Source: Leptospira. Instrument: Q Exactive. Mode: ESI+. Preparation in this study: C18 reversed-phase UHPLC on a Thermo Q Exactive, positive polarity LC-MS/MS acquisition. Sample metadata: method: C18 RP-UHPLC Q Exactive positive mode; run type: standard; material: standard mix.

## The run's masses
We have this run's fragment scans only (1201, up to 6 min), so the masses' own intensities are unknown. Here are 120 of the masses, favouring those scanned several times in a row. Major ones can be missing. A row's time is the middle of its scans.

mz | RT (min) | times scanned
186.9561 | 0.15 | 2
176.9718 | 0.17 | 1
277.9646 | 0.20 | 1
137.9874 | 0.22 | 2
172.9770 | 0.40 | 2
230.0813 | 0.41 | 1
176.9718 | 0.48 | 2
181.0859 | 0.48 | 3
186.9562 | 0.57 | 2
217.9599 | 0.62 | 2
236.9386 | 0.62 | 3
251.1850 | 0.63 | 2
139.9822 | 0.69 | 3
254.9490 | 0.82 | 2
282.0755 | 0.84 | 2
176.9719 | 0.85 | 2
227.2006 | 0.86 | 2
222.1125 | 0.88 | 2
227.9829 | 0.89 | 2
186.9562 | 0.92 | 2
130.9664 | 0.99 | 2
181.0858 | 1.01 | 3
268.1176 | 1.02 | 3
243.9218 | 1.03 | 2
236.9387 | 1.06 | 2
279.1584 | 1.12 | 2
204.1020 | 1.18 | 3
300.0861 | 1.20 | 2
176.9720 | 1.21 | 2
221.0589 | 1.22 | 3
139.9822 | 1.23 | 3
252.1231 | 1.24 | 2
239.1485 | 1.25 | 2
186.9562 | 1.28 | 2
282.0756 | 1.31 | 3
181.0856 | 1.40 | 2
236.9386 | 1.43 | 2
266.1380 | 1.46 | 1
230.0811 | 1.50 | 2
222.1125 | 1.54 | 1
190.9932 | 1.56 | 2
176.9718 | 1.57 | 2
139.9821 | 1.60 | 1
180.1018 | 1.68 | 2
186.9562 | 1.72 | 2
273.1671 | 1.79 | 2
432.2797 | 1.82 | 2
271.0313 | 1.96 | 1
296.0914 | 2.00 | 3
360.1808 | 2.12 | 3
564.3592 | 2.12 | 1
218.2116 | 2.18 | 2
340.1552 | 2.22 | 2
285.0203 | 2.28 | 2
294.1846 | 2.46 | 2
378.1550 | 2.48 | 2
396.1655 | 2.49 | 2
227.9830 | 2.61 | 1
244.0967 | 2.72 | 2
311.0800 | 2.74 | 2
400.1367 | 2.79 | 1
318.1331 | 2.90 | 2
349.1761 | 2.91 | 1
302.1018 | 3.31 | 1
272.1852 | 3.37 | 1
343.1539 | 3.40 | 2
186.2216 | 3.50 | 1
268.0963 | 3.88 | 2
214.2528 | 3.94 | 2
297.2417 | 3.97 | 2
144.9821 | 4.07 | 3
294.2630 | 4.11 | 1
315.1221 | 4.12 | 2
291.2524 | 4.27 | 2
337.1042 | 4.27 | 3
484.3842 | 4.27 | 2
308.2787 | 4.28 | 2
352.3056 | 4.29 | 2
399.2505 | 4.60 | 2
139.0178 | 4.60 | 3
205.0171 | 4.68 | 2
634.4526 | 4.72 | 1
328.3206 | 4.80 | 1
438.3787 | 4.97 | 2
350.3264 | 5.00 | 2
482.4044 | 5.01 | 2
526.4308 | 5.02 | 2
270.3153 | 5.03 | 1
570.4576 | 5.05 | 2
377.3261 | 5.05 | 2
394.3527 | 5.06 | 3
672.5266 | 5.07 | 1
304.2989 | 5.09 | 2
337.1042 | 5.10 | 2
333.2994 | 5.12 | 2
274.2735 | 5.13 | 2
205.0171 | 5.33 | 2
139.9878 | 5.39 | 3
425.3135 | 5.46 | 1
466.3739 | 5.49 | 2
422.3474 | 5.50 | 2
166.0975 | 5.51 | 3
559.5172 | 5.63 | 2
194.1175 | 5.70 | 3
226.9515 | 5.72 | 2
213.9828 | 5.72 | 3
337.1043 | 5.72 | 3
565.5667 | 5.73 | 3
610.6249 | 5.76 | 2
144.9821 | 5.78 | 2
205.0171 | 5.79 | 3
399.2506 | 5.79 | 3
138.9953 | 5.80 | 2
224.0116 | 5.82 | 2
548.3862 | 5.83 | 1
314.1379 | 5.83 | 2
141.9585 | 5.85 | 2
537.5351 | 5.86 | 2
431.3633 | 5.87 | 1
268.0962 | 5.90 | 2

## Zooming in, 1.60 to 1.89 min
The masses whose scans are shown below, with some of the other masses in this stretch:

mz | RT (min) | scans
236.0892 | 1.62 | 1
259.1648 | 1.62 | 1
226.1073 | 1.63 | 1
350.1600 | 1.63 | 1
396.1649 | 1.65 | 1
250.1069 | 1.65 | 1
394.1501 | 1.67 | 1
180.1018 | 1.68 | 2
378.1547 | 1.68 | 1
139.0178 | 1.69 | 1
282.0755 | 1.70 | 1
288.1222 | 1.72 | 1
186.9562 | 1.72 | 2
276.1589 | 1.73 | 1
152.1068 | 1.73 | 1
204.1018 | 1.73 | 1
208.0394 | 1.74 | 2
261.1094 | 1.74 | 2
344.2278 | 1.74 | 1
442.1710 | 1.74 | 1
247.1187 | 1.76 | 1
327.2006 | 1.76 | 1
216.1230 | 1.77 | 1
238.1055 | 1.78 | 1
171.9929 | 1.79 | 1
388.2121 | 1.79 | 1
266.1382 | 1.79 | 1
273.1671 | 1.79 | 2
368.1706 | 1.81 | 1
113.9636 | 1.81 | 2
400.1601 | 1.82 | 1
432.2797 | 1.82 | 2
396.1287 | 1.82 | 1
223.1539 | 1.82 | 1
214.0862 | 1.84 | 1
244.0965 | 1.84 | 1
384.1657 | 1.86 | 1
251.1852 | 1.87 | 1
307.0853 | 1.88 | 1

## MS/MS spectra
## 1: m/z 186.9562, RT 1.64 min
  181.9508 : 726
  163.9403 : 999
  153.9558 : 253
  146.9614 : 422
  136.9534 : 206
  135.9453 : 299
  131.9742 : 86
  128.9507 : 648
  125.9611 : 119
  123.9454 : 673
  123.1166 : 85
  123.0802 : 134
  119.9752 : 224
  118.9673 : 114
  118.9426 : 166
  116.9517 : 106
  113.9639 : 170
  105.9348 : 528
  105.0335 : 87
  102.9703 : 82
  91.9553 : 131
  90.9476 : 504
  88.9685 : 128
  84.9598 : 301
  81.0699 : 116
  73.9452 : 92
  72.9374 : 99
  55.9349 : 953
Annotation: Likely inorganic or metal-containing ion.

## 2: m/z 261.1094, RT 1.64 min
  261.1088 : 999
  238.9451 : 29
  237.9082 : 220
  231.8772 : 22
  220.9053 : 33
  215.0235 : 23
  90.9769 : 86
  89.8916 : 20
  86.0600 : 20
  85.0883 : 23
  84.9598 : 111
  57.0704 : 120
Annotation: The ion is C13H18NaO4+. Another ion of the same compound would help confirm this.

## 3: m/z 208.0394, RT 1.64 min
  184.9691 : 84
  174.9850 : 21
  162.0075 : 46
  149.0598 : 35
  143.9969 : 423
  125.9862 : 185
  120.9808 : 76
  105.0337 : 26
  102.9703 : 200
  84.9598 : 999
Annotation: Reads as calcium adduct ion (CaC7H10N3O2+).

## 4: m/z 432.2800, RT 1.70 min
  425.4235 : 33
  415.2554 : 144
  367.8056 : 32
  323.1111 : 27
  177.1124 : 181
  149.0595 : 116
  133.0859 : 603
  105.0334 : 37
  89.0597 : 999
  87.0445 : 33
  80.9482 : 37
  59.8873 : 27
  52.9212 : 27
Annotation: [M+NH4]+ of C18H38O10, probably Nonaethylene glycol, OCCOCCOCCOCCOCCOCCOCCOCCOCCO.
Candidates for C18H38O10 [M+NH4]+, with the chance of each: Nonaethylene glycol, OCCOCCOCCOCCOCCOCCOCCOCCOCCO: 0.86 | none of these: 0.14
Peak formulas, by exact mass: 89.0597: C4H9O2+ from *CCOCCO | 133.0859: C6H13O3+ from *CCOCCOCCO | 149.0595: C9H9O2+ | 177.1124: C8H17O4+ from *CCOCCOCCOCCO | 415.2554: C18H39O10+ (loss of NH3)

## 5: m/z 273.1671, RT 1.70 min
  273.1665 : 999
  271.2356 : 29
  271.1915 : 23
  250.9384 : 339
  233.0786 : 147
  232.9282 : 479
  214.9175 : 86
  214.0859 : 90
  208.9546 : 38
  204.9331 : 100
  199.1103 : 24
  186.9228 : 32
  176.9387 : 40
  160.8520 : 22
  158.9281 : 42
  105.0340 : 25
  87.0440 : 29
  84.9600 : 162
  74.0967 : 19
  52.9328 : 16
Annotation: Likely inorganic or metal-containing ion.

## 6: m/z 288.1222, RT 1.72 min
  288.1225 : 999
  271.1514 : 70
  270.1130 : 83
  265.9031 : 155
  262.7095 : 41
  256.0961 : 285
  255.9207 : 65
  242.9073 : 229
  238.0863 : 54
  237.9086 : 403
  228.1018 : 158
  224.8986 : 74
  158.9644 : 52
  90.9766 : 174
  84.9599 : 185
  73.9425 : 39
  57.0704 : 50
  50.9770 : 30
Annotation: Best ion formula, uncertain: C16H18NO4+.

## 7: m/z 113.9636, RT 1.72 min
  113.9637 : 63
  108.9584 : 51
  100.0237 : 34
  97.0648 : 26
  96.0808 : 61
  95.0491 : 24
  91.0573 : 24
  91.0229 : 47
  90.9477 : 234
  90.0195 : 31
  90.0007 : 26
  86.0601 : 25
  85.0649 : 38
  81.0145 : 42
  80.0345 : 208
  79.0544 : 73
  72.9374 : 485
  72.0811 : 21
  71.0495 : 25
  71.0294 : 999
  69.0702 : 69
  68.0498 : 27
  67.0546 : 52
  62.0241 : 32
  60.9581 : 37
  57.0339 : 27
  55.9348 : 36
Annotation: Unknown.

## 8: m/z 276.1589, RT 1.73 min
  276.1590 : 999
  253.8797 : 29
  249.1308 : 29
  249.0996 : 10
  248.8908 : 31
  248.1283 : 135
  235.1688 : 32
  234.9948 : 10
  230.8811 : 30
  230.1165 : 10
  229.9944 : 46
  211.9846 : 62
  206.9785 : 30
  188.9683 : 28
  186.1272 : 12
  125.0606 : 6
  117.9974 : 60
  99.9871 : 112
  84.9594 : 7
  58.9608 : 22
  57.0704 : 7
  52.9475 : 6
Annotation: Precursor loses C2H4 to 248.1283. Low-mass fragments fit 57.0704 C4H9+.

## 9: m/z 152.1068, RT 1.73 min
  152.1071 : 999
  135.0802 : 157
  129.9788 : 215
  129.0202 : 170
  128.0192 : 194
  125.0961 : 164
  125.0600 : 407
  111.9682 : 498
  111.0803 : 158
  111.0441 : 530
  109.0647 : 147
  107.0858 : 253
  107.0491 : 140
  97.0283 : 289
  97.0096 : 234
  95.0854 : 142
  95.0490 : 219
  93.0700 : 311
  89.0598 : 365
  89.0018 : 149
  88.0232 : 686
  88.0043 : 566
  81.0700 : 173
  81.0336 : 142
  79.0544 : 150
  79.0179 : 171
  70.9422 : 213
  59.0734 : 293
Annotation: Best ion formula, uncertain: C9H14NO+.

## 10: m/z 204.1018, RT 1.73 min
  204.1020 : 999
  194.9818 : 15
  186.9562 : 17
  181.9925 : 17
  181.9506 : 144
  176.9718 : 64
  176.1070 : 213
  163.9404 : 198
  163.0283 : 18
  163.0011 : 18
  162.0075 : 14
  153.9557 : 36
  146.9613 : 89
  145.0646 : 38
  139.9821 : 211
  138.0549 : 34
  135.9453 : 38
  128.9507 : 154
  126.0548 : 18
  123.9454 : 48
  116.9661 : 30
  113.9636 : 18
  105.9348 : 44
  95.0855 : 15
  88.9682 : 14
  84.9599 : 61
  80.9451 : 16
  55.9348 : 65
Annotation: Likely inorganic or metal-containing ion.

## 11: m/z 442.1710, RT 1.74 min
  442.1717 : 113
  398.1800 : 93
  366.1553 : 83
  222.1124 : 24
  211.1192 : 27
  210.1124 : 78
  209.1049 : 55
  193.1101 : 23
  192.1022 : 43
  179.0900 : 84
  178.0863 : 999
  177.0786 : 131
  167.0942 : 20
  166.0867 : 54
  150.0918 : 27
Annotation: Best ion formula, uncertain: C20H28NO10+.
Peak formulas, by exact mass: 166.0867: C9H12NO2+ | 177.0786: C10H11NO2+• | 178.0863: C10H12NO2+ | 192.1022: C11H14NO2+ | 210.1124: C11H16NO3+ | 366.1553: C18H24NO7+ (loss of C2H4O3) | 398.1800: C19H28NO8+ (loss of CO2) | 442.1717: C20H28NO10+ (precursor)

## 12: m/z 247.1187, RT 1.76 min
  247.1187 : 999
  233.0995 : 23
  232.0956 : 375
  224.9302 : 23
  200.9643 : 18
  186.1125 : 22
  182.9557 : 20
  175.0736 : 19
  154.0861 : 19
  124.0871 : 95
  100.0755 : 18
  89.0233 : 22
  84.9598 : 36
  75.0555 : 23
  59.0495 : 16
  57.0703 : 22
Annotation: Ranked ion formulas (unconfirmed): C12H15N4O2+ 0.47. Low-mass fragments fit 89.0233 C3H5O3+, 75.0555 C2H7N2O+, 57.0703 C4H9+.

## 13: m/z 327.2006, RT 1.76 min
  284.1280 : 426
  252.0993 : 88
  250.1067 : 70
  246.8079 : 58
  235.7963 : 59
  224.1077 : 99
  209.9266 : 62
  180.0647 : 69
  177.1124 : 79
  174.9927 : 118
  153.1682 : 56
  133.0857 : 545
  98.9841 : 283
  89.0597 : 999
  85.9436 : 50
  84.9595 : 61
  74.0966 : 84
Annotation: [M+H]+ of C14H30O8: heptaethylene glycol, OCCOCCOCCOCCOCCOCCOCCO. A better scan would help confirm this.
Candidates for C14H30O8 [M+H]+, with the chance of each: heptaethylene glycol, OCCOCCOCCOCCOCCOCCOCCO: 0.92 | none of these: 0.08
Peak formulas, by exact mass: 89.0597: C4H9O2+ from *CCOCCO | 133.0857: C6H13O3+ from *CCOCCOCCO | 177.1124: C8H17O4+ from *CCOCCOCCOCCO

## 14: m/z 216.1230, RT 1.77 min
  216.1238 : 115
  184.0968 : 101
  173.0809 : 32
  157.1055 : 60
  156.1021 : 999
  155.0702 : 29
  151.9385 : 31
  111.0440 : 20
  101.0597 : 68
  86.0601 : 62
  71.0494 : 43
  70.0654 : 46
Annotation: C10H18NO4+; most likely C10H17NO4 as [M+H]+. No structure assigned.
Peak formulas, by exact mass: 70.0654: C4H8N+ (loss of C6H10O4) | 71.0494: C4H7O+ (loss of C6H11NO3) | 86.0601: C4H8NO+ (loss of C6H10O3) | 101.0597: C5H9O2+ (loss of C5H9NO2) | 156.1021: C8H14NO2+ (loss of C2H4O2) | 184.0968: C9H14NO3+ (loss of CH4O) | 216.1238: C10H18NO4+ (precursor)

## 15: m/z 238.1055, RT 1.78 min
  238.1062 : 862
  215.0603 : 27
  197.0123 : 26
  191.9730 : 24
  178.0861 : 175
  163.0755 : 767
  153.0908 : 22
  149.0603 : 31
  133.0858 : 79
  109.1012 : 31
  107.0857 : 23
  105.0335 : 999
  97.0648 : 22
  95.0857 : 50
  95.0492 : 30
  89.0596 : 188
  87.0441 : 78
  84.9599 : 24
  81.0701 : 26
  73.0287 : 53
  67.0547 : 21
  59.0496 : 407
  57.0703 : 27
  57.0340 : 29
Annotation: Appears at about the same time as scan 14, and the two masses fit one molecule, C10H17NO4, as [M+H]+ there and [M+Na]+ here. Going by this scan only: C12H16NO4+; most likely C12H15NO4 as [M+H]+. No structure assigned.
Peak formulas, by exact mass: 59.0496: C3H7O+ (loss of C9H9NO3) | 73.0287: C3H5O2+ (loss of C9H11NO2) | 87.0441: C4H7O2+ (loss of C8H9NO2) | 89.0596: C4H9O2+ (loss of C8H7NO2) | 95.0857: C7H11+ (loss of C5H5NO4) | 105.0335: C7H5O+ (loss of C5H11NO3) | 133.0858: C6H13O3+ (loss of C6H3NO) | 163.0755: C10H11O2+ (loss of C2H5NO2) | 178.0861: C10H12NO2+ (loss of C2H4O2) | 238.1062: C12H16NO4+ (precursor)

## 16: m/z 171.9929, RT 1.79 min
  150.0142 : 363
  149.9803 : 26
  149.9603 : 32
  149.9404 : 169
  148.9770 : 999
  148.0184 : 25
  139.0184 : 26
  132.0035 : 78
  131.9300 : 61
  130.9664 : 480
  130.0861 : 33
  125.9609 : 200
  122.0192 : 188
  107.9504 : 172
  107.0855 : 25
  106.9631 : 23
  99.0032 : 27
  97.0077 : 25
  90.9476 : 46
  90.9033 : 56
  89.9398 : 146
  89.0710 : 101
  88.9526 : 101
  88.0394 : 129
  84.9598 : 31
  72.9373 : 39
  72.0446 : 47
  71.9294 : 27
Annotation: Likely inorganic or metal-containing ion.

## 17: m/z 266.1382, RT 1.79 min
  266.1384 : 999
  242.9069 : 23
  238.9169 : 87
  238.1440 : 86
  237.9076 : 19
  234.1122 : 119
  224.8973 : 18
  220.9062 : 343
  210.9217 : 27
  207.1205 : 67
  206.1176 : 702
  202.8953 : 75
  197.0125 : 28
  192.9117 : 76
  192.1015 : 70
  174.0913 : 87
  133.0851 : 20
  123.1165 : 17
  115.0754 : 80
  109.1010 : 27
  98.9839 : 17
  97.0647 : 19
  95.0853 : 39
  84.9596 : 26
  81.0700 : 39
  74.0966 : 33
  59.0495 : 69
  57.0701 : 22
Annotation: Best ion formula, uncertain: C14H20NO4+.
Peak formulas, by exact mass: 59.0495: C3H7O+ | 74.0966: C4H12N+ (loss of C10H8O4) | 81.0700: C6H9+ (loss of C8H11NO4) | 95.0853: C7H11+ (loss of C7H9NO4) | 115.0754: C6H11O2+ (loss of C8H9NO2) | 174.0913: C11H12NO+ (loss of C3H8O3) | 192.1015: C11H14NO2+ (loss of C3H6O2) | 206.1176: C12H16NO2+ (loss of C2H4O2) | 234.1122: C13H16NO3+ (loss of CH4O) | 238.1440: C13H20NO3+ (loss of CO) | 266.1384: C14H20NO4+ (precursor)

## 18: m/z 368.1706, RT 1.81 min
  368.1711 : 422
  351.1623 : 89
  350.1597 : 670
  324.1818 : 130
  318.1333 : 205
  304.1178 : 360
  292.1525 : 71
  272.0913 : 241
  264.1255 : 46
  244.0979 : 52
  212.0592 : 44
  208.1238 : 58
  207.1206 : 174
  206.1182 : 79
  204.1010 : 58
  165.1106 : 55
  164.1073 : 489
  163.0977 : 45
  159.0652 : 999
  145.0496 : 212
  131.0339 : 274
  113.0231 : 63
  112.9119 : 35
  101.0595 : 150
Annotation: C18H26NO7+; most likely C18H25NO7 as [M+H]+. No structure assigned.
Peak formulas, by exact mass: 101.0595: C5H9O2+ | 113.0231: C5H5O3+ | 131.0339: C5H7O4+ | 145.0496: C6H9O4+ | 159.0652: C7H11O4+ | 164.1073: C10H14NO+ | 204.1010: C12H14NO2+ (loss of C6H12O5) | 206.1182: C12H16NO2+ (loss of C6H10O5) | 272.0913: C15H14NO4+ | 304.1178: C16H18NO5+ | 318.1333: C17H20NO5+ | 324.1818: C17H26NO5+ (loss of CO2) | 350.1597: C18H24NO6+ (loss of H2O) | 368.1711: C18H26NO7+ (precursor)

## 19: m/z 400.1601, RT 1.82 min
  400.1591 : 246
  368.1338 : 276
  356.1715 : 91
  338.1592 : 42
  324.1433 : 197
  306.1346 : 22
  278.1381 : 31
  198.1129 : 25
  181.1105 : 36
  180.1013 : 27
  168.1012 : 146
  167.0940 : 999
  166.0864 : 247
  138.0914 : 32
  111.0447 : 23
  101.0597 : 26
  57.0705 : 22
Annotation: Best ion formula, uncertain: C18H26NO9+.
Peak formulas, by exact mass: 166.0864: C9H12NO2+ | 167.0940: C9H13NO2+• | 168.1012: C9H14NO2+ | 324.1433: C16H22NO6+ (loss of C2H4O3) | 338.1592: C17H24NO6+ (loss of CH2O3) | 356.1715: C17H26NO7+ (loss of CO2) | 368.1338: C17H22NO8+ (loss of CH4O) | 400.1591: C18H26NO9+ (precursor)

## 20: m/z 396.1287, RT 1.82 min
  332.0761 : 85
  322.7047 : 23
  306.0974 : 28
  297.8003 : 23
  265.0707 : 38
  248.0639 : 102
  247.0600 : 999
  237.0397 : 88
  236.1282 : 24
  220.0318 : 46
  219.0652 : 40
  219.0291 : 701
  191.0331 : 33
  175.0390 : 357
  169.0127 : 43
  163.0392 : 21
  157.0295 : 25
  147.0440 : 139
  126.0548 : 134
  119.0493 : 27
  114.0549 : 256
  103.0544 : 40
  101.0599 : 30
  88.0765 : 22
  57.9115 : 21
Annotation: Ranked ion formulas (unconfirmed): C18H22NO9+ 0.85. Assuming C18H22NO9+: peaks explained: 332.0761 C16H14NO7+, 247.0600 C13H11O5+, 237.0397 C11H9O6+, 219.0291 C11H7O5+, 175.0390 C10H7O3+, 169.0127 C7H5O5+, 147.0440 C9H7O2+.

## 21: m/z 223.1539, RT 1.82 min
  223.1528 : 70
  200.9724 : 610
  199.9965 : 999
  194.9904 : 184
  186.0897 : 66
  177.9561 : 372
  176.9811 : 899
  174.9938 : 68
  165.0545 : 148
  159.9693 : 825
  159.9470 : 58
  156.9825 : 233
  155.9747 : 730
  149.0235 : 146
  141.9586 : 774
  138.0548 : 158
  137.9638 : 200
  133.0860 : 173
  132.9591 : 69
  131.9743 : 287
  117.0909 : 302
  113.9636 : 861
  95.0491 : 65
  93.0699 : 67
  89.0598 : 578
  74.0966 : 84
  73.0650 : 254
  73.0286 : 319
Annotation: Best ion formula, uncertain: C10H23O5+. Much of the strong signal is not assigned to this ion.

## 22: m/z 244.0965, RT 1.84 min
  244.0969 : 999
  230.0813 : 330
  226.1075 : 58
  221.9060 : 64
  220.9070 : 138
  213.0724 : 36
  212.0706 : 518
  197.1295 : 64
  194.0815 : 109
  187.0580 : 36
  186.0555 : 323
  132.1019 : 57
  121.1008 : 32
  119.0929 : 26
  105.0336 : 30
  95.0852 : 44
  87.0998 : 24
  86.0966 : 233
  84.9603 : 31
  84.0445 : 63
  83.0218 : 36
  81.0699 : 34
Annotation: Best ion formula, uncertain: C14H14NO3+.
Candidates for C14H13NO3 [M+H]+, with the chance of each: methyl 8-oxo-5,6,7,9-tetrahydrocarbazole-3-carboxylate, COC(=O)c1ccc2[nH]c3c(c2c1)CCCC3=O: 0.13 | methyl 3-(2-methyl-4-oxo-1H-quinolin-6-yl)prop-2-enoate, COC(=O)C=Cc1ccc2[nH]c(C)cc(=O)c2c1: 0.05 | none of these: 0.82
Peak formulas, by exact mass: 81.0699: C6H9+ (loss of C8H5NO3) | 84.0445: C4H6NO+ (loss of C10H8O2) | 105.0336: C7H5O+ (loss of C7H9NO2) | 186.0555: C11H8NO2+ (loss of C3H6O) | 194.0815: C10H12NO3+ (loss of C4H2) | 212.0706: C13H10NO2+ (loss of CH4O) | 230.0813: C13H12NO3+ (loss of CH2) | 244.0969: C14H14NO3+ (precursor)

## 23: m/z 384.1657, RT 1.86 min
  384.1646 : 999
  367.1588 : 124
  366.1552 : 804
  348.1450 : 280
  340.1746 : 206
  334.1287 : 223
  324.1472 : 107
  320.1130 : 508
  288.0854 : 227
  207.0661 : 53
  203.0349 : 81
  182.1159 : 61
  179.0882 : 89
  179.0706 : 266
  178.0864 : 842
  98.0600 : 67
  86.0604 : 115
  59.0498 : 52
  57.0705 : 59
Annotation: Ranked ion formulas (unconfirmed): C18H26NO8+ 0.66. Top candidate: [M+H]+ of C18H25NO8. Assuming C18H26NO8+: fragments: 366.1552 C18H24NO7+, 348.1450 C18H22NO6+, 340.1746 C17H26NO6+, 334.1287 C17H20NO6+, 320.1130 C16H18NO6+, 288.0854 C15H14NO5+, 207.0661 C11H11O4+, 203.0349 C11H7O4+, 179.0706 C10H11O3+, 178.0864 C10H12NO2+, 98.0600 C5H8NO+, 86.0604 C4H8NO+, 59.0498 C3H7O+, 57.0705 C4H9+. Precursor loses H2O to 366.1552, 2 H2O to 348.1450.

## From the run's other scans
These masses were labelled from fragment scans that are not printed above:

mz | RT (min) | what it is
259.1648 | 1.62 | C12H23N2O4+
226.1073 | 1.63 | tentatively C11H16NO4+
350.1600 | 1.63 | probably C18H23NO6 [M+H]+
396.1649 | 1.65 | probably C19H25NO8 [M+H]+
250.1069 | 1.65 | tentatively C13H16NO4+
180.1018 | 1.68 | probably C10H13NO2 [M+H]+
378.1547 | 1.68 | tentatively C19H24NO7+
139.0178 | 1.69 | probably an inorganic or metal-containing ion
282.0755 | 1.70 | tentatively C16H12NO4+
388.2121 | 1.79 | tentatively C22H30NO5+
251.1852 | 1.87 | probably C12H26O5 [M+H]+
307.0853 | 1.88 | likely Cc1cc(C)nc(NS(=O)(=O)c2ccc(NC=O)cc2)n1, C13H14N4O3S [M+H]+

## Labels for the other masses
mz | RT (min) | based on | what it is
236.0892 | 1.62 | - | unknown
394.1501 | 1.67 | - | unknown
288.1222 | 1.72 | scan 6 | tentatively C16H18NO4+
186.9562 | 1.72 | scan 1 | probably an inorganic or metal-containing ion
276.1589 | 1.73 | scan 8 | unknown
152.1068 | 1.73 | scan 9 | tentatively C9H14NO+
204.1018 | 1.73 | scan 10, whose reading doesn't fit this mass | unknown
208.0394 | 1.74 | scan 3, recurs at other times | probably a calcium adduct ion (perhaps background, or a peak's tail)
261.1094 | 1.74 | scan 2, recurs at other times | probably C13H18NaO4+ (perhaps background, or a peak's tail)
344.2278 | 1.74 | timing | probably [M+NH4]+ of the molecule that gives 327.2006 (likely heptaethylene glycol), usually a lab contaminant
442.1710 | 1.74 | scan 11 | tentatively C20H28NO10+
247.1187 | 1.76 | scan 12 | unknown
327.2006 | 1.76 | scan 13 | likely heptaethylene glycol, C14H30O8 [M+H]+, usually a lab contaminant
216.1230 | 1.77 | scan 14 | probably C10H17NO4 [M+H]+
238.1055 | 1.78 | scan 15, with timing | probably C12H15NO4 [M+H]+, though it may just be [M+Na]+ of the molecule that gives 216.1230 (C10H17NO4)
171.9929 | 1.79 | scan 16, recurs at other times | probably an inorganic or metal-containing ion (perhaps background, or a peak's tail)
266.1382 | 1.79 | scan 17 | tentatively C14H20NO4+
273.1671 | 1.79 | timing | probably [M+Na]+ of the molecule that gives 251.1852 (C12H26O5)
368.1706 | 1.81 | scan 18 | probably C18H25NO7 [M+H]+
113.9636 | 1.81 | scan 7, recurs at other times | unknown (perhaps background, or a peak's tail)
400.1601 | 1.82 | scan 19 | tentatively C18H26NO9+
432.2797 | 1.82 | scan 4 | likely Nonaethylene glycol, C18H38O10 [M+NH4]+, usually a lab contaminant
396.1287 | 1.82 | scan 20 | unknown
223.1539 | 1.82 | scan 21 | tentatively C10H23O5+ (the spectrum may be mixed)
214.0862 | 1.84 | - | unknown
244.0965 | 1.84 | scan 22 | tentatively C14H14NO3+
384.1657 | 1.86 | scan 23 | unknown

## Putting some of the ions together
- At 1.76 min, 2 masses probably come from one molecule, likely heptaethylene glycol (C14H30O8), usually a lab contaminant: 327.2006 [M+H]+ and 344.2278 [M+NH4]+.
- At 1.87 min, 2 masses probably come from one molecule, C12H26O5: 251.1852 [M+H]+ and 273.1671 [M+Na]+.